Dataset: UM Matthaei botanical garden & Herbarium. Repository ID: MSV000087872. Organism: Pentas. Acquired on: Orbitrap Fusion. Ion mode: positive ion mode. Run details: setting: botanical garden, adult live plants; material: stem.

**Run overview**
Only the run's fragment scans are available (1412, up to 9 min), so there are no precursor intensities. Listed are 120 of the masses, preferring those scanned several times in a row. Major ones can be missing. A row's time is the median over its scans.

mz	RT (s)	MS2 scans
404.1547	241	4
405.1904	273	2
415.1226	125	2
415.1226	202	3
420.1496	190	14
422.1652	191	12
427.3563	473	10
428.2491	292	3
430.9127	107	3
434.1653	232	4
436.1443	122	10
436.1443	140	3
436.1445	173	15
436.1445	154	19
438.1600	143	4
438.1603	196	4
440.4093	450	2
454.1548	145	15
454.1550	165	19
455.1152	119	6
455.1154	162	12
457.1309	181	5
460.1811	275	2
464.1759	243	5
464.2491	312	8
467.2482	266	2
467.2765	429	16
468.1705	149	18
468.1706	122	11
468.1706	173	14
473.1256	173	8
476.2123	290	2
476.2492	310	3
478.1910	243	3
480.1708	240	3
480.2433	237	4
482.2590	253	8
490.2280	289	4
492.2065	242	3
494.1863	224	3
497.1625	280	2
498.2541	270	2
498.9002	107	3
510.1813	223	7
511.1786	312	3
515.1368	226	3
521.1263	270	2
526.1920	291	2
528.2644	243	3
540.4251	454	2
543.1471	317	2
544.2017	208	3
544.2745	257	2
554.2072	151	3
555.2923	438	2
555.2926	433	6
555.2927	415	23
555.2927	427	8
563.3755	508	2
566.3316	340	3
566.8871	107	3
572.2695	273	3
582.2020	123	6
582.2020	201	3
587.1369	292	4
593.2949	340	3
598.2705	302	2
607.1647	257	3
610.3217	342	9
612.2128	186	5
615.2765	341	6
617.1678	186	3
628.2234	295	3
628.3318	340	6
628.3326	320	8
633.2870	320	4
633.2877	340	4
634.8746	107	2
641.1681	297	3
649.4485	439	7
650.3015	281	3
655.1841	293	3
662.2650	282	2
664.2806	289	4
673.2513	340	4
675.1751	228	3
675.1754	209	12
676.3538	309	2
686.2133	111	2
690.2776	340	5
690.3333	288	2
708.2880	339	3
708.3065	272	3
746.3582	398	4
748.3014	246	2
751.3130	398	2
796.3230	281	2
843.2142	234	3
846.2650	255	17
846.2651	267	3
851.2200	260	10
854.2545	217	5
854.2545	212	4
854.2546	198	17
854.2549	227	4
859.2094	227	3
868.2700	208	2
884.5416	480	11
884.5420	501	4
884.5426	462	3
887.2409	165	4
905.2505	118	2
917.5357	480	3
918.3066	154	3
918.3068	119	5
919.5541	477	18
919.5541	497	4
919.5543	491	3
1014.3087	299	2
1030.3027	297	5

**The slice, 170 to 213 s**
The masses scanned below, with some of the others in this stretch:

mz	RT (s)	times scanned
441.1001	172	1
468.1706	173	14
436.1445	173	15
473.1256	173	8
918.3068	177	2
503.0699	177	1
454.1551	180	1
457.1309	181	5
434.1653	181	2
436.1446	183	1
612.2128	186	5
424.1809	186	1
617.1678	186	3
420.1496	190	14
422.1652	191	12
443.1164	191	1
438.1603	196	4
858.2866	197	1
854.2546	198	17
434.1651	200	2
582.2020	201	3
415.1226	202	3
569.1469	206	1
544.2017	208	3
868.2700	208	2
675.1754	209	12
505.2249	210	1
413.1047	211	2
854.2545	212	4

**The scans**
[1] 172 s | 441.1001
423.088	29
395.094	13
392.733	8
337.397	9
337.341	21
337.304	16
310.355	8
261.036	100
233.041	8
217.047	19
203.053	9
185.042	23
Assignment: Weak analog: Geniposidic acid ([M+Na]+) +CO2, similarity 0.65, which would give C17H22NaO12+. Tentative formulas, best first: C17H22NaO12+, score 0.80; C23H21O7S+, score 0.17. If right, neutral C17H22O12, [M+Na]+. Under C17H22NaO12+: fragment formulas: 423.088 C17H20NaO11+, 395.094 C16H20NaO10+, 261.036 C11H10NaO6+, 233.041 C10H10NaO5+, 217.047 C10H10NaO4+, 203.053 C6H12NaO6+, 185.042 C6H10NaO5+. Mass differences fit H2O to 423.088, CH2O2 to 395.094, C6H12O6 to 261.036.

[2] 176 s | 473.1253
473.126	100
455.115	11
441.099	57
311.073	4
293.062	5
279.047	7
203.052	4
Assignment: Ion C18H26NaO13+, likely [M+Na]+ of C18H26O13; structure open. Confidence 0.96.
Chance of each structure for C18H26O13 [M+Na]+:
- COC(=O)C1=COC(OC2OC(CO)C(O)C(O)C2O)C2C1C1OC1C2(O)C(O)OC: 24%
- COC(=O)C1=COC(OC2OC(CO)C(O)C(O)C2O)C2C(C(=O)OC)CC(O)C12O (in silico): 5%
- COC(=O)C1=COC(OC2OC(CO)C(O)C(O)C2O)C2C1C(O)CC2(O)C(=O)OC (in silico): 3%
- other: 68%
Peaks:
- 203.052 C6H12NaO6+
- 279.047 C11H12NaO7+
- 293.062 C12H14NaO7+
- 311.073 C12H16NaO8+
- 441.099 C17H22NaO12+ loss of CH4O
- 455.115 C18H24NaO12+ loss of H2O
- 473.126 C18H26NaO13+ (precursor)

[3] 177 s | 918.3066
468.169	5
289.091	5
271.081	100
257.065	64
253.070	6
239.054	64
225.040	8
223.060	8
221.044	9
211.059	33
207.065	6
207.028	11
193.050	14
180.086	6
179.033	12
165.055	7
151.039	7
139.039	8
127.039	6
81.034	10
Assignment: Ion C36H56NO26+, likely [2M+NH4]+ of C18H26O13; structure open. Another ion of the same compound would help confirm this. Confidence 0.91.
Peaks:
- 81.034 C5H5O+
- 127.039 C6H7O3+
- 139.039 C7H7O3+
- 151.039 C8H7O3+
- 165.055 C9H9O3+
- 179.033 C9H7O4+
- 180.086 C6H14NO5+
- 193.050 C10H9O4+
- 207.028 C10H7O5+
- 207.065 C11H11O4+
- 211.059 C10H11O5+
- 221.044 C11H9O5+
- 223.060 C11H11O5+
- 225.040 C10H9O6+
- 239.054 C11H11O6+
- 253.070 C12H13O6+
- 257.065 C11H13O7+
- 271.081 C12H15O7+
- 289.091 C12H17O8+
- 468.169 C18H30NO13+

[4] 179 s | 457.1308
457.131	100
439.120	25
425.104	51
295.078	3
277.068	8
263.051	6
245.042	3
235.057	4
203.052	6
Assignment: Ion C18H26NaO12+, likely [M+Na]+ of C18H26O12; structure open. Confidence 0.99. Class: Prenol lipids.
Peaks:
- 203.052 C6H12NaO6+
- 235.057 C10H12NaO5+
- 245.042 C11H10NaO5+
- 263.051 C11H12NaO6+
- 277.068 C12H14NaO6+
- 295.078 C12H16NaO7+
- 425.104 C17H22NaO11+ loss of CH4O
- 439.120 C18H24NaO11+ loss of H2O
- 457.131 C18H26NaO12+ (precursor)

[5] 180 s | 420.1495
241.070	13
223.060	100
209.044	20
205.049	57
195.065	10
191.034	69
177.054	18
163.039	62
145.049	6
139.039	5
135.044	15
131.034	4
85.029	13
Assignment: Ion C17H26NO11+, likely [M+NH4]+ of C17H22O11; structure open. Confidence 0.99. Class: Prenol lipids.
Chance of each structure for C17H22O11 [M+NH4]+:
- COC(=O)C1=COC(OC2OC(CO)C(O)C(O)C2O)C2C1C=CC2(O)C=O: 24%
- 10-methylixoside, COC(=O)C1=CCC2C(C(=O)O)=COC(OC3OC(CO)C(O)C(O)C3O)C12: 10%
- COC(=O)C1=COC(OC2OC(CO)C(O)C(O)C2O)C2C(C(=O)O)=CCC12: 3%
- COC(=O)C1=COC(OC2OC(CO)C(O)C(O)C2O)C2C(C)=CC(=O)C12O (in silico): 3%
- other: 60%
Peaks:
- 85.029 C4H5O2+
- 131.034 C5H7O4+
- 135.044 C8H7O2+
- 139.039 C7H7O3+
- 145.049 C6H9O4+
- 163.039 C9H7O3+
- 177.054 C10H9O3+
- 191.034 C10H7O4+
- 195.065 C10H11O4+
- 205.049 C11H9O4+
- 209.044 C10H9O5+
- 223.060 C11H11O5+
- 241.070 C11H13O6+

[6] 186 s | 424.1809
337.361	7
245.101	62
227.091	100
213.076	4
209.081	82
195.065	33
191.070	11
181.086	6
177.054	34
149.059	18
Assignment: Ion C17H30NO11+, likely [M+NH4]+ of C17H26O11; structure open. Confidence 0.90. Class: Prenol lipids.
Chance of each structure for C17H26O11 [M+NH4]+:
- Ipolamiide, COC(=O)C1=COC(OC2OC(CO)C(O)C(O)C2O)C2C(C)(O)CCC12O: 29%
- 5,9-epi-penstemoside, COC(=O)C1=COC(OC2OC(CO)C(O)C(O)C2O)C2C(C)CC(O)C12O: 6%
- Shanzhiside methyl ester, COC(=O)C1=COC(OC2OC(CO)C(O)C(O)C2O)C2C1C(O)CC2(C)O: 6%
- other: 59%
Peaks:
- 149.059 C9H9O2+
- 177.054 C10H9O3+
- 181.086 C10H13O3+
- 191.070 C11H11O3+
- 195.065 C10H11O4+
- 209.081 C11H13O4+
- 213.076 C10H13O5+
- 227.091 C11H15O5+
- 245.101 C11H17O6+

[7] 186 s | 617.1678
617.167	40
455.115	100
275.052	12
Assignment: Ion C24H34NaO17+, likely [M+Na]+ of C24H34O17; structure open. Confidence 0.99.
Chance of each structure for C24H34O17 [M+Na]+:
- CC(=O)OCC1(O)C=CC2C(C(=O)OC3OC(CO)C(O)C(O)C3O)=COC(OC3OC(CO)C(O)C(O)C3O)C21 (in silico): 12%
- CC(=O)OCC1=CC(O)C2C(C(=O)OC3OC(CO)C(O)C(O)C3O)=COC(OC3OC(CO)C(O)C(O)C3O)C12 (in silico): 4%
- other: 84%
Peaks:
- 275.052 C12H12NaO6+
- 455.115 C18H24NaO12+
- 617.167 C24H34NaO17+ (precursor)

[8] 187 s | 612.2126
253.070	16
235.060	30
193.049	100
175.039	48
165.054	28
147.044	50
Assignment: Comes out with scan 7, and the two masses fit one molecule, C24H34O17, as [M+Na]+ there and [M+NH4]+ here. That would make the ion C24H38NO17+.
Peaks:
- 147.044 C9H7O2+
- 165.054 C9H9O3+
- 175.039 C10H7O3+
- 193.049 C10H9O4+
- 235.060 C12H11O5+
- 253.070 C12H13O6+

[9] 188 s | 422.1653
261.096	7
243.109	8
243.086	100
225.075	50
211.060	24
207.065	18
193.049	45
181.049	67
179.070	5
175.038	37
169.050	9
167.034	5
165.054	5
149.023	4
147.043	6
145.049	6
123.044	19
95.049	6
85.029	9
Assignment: Ion C17H28NO11+, likely [M+NH4]+ of C17H24O11; structure open. Confidence 0.98.
Chance of each structure for C17H24O11 [M+NH4]+:
- Feretoside, COC(=O)C1=COC(OC2OC(CO)C(O)C(O)C2O)C2C(CO)=CC(O)C12: 7%
- COC(=O)C1=COC(OC2OC(CO)C(O)C(O)C2O)C2C1(O)CC1OC12C: 5%
- gardenoside, COC(=O)C1=COC(OC2OC(CO)C(O)C(O)C2O)C2C1C=CC2(O)CO: 3%
- other: 85%
Peaks:
- 85.029 C4H5O2+
- 95.049 C6H7O+
- 123.044 C7H7O2+
- 145.049 C6H9O4+
- 147.043 C9H7O2+
- 149.023 C8H5O3+
- 165.054 C9H9O3+
- 167.034 C8H7O4+
- 169.050 C8H9O4+
- 175.038 C10H7O3+
- 179.070 C10H11O3+
- 181.049 C9H9O4+
- 193.049 C10H9O4+
- 207.065 C11H11O4+
- 211.060 C10H11O5+
- 225.075 C11H13O5+
- 243.086 C11H15O6+
- 261.096 C11H17O7+

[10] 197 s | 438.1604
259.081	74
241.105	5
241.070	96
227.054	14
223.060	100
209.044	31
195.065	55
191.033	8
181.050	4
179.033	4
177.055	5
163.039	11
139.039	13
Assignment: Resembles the [M+NH4]+ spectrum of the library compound (COC(=O)C1=COC(OC2OC(CO)C(O)C(O)C2O)C2C(C)CC(=O)C12O, m/z 422.1657); the precursor differs by +O. Ion C17H28NO12+, neutral C17H24O12. Treat the relationship as a lead only.
Peaks:
- 139.039 C7H7O3+
- 163.039 C9H7O3+
- 181.050 C9H9O4+
- 191.033 C10H7O4+
- 195.065 C10H11O4+
- 209.044 C10H9O5+
- 223.060 C11H11O5+
- 227.054 C10H11O6+
- 241.070 C11H13O6+
- 259.081 C11H15O7+

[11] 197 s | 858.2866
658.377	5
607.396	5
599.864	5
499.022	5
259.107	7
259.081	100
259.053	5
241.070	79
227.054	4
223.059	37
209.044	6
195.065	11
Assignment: Appears at about the same time as scan 10, and the two masses fit one molecule, C17H24O12, as [M+NH4]+ there and [2M+NH4]+ here. The ion is then C34H52NO24+.
Peaks:
- 195.065 C10H11O4+
- 209.044 C10H9O5+
- 223.059 C11H11O5+
- 227.054 C10H11O6+
- 241.070 C11H13O6+
- 259.081 C11H15O7+

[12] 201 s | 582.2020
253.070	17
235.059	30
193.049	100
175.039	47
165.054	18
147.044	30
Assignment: Ion C23H36NO16+, likely [M+NH4]+ of C23H32O16; structure open. Confidence 0.99. Class: Prenol lipids.
Peaks:
- 147.044 C9H7O2+
- 165.054 C9H9O3+
- 175.039 C10H7O3+
- 193.049 C10H9O4+
- 235.059 C12H11O5+
- 253.070 C12H13O6+

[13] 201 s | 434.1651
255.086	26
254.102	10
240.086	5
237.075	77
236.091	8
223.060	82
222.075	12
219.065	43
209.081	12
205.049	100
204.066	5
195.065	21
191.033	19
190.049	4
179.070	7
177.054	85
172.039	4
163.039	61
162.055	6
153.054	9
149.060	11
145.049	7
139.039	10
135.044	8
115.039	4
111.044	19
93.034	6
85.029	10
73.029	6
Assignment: Composition C18H28NO11+; not identified further. Confidence 1.00.
Chance of each structure for C18H24O11 [M+NH4]+:
- COC(=O)C1=COC(OC2OC(CO)C(O)C(O)C2O)C2C(C(=O)OC)=CCC12 (in silico): 10%
- other: 90%
Peaks:
- 73.029 C3H5O2+
- 85.029 C4H5O2+
- 93.034 C6H5O+
- 111.044 C6H7O2+
- 115.039 C5H7O3+
- 135.044 C8H7O2+
- 139.039 C7H7O3+
- 145.049 C6H9O4+
- 149.060 C9H9O2+
- 153.054 C8H9O3+
- 162.055 C9H8NO2+
- 163.039 C9H7O3+
- 172.039 C10H6NO2+
- 177.054 C10H9O3+
- 179.070 C10H11O3+
- 190.049 C10H8NO3+
- 191.033 C10H7O4+
- 195.065 C10H11O4+
- 204.066 C11H10NO3+
- 205.049 C11H9O4+
- 209.081 C11H13O4+
- 219.065 C12H11O4+
- 222.075 C11H12NO4+
- 223.060 C11H11O5+
- 236.091 C12H14NO4+
- 237.075 C12H13O5+
- 240.086 C11H14NO5+
- 254.102 C12H16NO5+
- 255.086 C12H15O6+

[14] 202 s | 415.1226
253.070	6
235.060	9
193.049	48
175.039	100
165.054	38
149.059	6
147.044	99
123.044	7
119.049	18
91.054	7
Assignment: Neutral formula C18H24O12 ([M+H-H2O]+); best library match Asperulosidic acid, SMILES OC1C(CO)OC(OC2OC=C(C(=O)O)C3C(O)C=C(COC(C)=O)C23)C(O)C1O. Stereochemistry is not determined. (Lipids and lipid-like molecules / Prenol lipids).
Peaks:
- 91.054 C7H7+
- 119.049 C8H7O+
- 123.044 C7H7O2+
- 147.044 C9H7O2+
- 149.059 C9H9O2+
- 165.054 C9H9O3+
- 175.039 C10H7O3+
- 193.049 C10H9O4+
- 235.060 C12H11O5+
- 253.070 C12H13O6+

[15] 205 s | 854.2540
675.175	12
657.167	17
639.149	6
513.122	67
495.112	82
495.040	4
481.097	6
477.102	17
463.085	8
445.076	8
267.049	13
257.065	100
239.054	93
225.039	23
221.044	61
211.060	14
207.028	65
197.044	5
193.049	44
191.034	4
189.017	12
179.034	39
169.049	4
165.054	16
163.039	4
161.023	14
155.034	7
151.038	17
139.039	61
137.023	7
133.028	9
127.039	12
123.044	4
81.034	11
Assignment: Ion C34H48NO24+, likely [M+NH4]+ of C34H44O24; structure open. Confidence 0.98. Class: Organooxygen compounds.
Chance of each structure for C34H44O24 [M+NH4]+:
- COC(=O)C1=COC(OC2OC(CO)C(O)C(O)C2O)C2C1C1OC1C2(O)C(O)OC=C1C2OC2C2(O)C(C(=O)OC)=COC(OC3OC(CO)C(O)C(O)C3O)C12 (in silico): 11%
- other: 89%
Peaks:
- 81.034 C5H5O+
- 123.044 C7H7O2+
- 127.039 C6H7O3+
- 133.028 C8H5O2+
- 137.023 C7H5O3+
- 139.039 C7H7O3+
- 151.038 C8H7O3+
- 155.034 C7H7O4+
- 161.023 C9H5O3+
- 163.039 C9H7O3+
- 165.054 C9H9O3+
- 169.049 C8H9O4+
- 179.034 C9H7O4+
- 191.034 C10H7O4+
- 193.049 C10H9O4+
- 197.044 C9H9O5+
- 207.028 C10H7O5+
- 211.060 C10H11O5+
- 221.044 C11H9O5+
- 225.039 C10H9O6+
- 239.054 C11H11O6+
- 257.065 C11H13O7+
- 267.049 C12H11O7+
- 445.076 C21H17O11+
- 463.085 C21H19O12+
- 477.102 C22H21O12+
- 481.097 C21H21O13+
- 495.112 C22H23O13+
- 513.122 C22H25O14+
- 675.175 C28H35O19+

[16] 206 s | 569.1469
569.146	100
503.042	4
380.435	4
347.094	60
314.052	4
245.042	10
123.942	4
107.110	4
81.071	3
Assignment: Tentative composition C23H30NaO15+. Confidence 0.87.
Chance of each structure for C23H30O15 [M+Na]+:
- COc1cc2ccc(=O)oc2c(OC)c1OC1OC(COC2OC(CO)C(O)C(O)C2O)C(O)C(O)C1O: 12%
- other: 88%
Peaks:
- 245.042 C11H10NaO5+
- 347.094 C12H20NaO10+
- 569.146 C23H30NaO15+ (precursor)

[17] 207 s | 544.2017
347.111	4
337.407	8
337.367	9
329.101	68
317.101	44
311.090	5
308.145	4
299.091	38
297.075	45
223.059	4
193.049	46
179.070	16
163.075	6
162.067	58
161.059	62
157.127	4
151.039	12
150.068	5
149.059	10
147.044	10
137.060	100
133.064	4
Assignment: Ion C24H34NO13+, likely [M+NH4]+ of C24H30O13; structure open. Confidence 0.98. Class: Lignan glycosides.
Peaks:
- 133.064 C9H9O+
- 137.060 C8H9O2+
- 147.044 C9H7O2+
- 149.059 C9H9O2+
- 151.039 C8H7O3+
- 161.059 C10H9O2+
- 162.067 C10H10O2+•
- 163.075 C10H11O2+
- 179.070 C10H11O3+
- 193.049 C10H9O4+
- 223.059 C11H11O5+
- 297.075 C17H13O5+
- 299.091 C17H15O5+
- 317.101 C17H17O6+
- 347.111 C18H19O7+

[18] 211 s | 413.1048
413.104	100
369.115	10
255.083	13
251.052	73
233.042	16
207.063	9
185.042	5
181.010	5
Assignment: Secologanoside 7-methyl ester, C16H22O11, [M+Na]+, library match (level 2). SMILES C=CC1C(OC2OC(CO)C(O)C(O)C2O)OC=C(C(=O)O)C1CC(=O)O No standard was run, so an isomer is possible. Belongs to Lipids and lipid-like molecules / Prenol lipids.
Peaks:
- 181.010 C6H6NaO5+
- 185.042 C6H10NaO5+
- 207.063 C9H12NaO4+
- 233.042 C10H10NaO5+
- 251.052 C10H12NaO6+
- 255.083 C10H16NaO6+
- 369.115 C15H22NaO9+ loss of CO2
- 413.104 C16H22NaO11+ (precursor)

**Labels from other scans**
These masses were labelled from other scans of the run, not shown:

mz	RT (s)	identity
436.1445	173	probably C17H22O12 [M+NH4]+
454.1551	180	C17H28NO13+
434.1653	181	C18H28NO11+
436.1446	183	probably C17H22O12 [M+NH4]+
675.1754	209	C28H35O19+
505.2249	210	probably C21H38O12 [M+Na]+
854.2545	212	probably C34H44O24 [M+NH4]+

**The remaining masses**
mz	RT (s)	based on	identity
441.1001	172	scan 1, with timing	probably [M+Na]+ of the molecule that gives 436.1445 (C17H22O12)
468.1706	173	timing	probably [M+NH4]+ of the molecule that gives 473.1256 (C18H26O13)
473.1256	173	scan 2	probably C18H26O13 [M+Na]+
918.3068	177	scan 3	probably C18H26O13 [2M+NH4]+
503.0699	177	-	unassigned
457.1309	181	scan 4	probably C18H26O12 [M+Na]+
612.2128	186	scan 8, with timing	probably [M+NH4]+ of the molecule that gives 617.1678 (C24H34O17)
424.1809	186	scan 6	probably C17H26O11 [M+NH4]+
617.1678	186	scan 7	probably C24H34O17 [M+Na]+
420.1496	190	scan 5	probably C17H22O11 [M+NH4]+
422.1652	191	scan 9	probably C17H24O11 [M+NH4]+
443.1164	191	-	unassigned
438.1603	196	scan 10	probably C17H24O12 [M+NH4]+
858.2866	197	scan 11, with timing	probably [2M+NH4]+ of the molecule that gives 438.1603 (C17H24O12)
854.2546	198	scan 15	probably C34H44O24 [M+NH4]+
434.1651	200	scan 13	C18H28NO11+
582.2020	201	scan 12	probably C23H32O16 [M+NH4]+
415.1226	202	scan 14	putatively Asperulosidic acid or an isomer, C18H24O12 [M+H-H2O]+
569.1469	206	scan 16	tentatively C23H30NaO15+
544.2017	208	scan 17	probably C24H30O13 [M+NH4]+
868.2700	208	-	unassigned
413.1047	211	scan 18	putatively Secologanoside 7-methyl ester or an isomer, C16H22O11 [M+Na]+

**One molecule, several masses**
- At 173 s, 2 masses probably come from one molecule, C17H22O12: 436.1445 [M+NH4]+ and 441.1001 [M+Na]+.
- At 173 s, 2 masses probably come from one molecule, C18H26O13: 473.1256 [M+Na]+ and 468.1706 [M+NH4]+.
- At 186 s, 2 masses probably come from one molecule, C24H34O17: 617.1678 [M+Na]+ and 612.2128 [M+NH4]+.
- At 196 s, 2 masses probably come from one molecule, C17H24O12: 438.1603 [M+NH4]+ and 858.2866 [2M+NH4]+.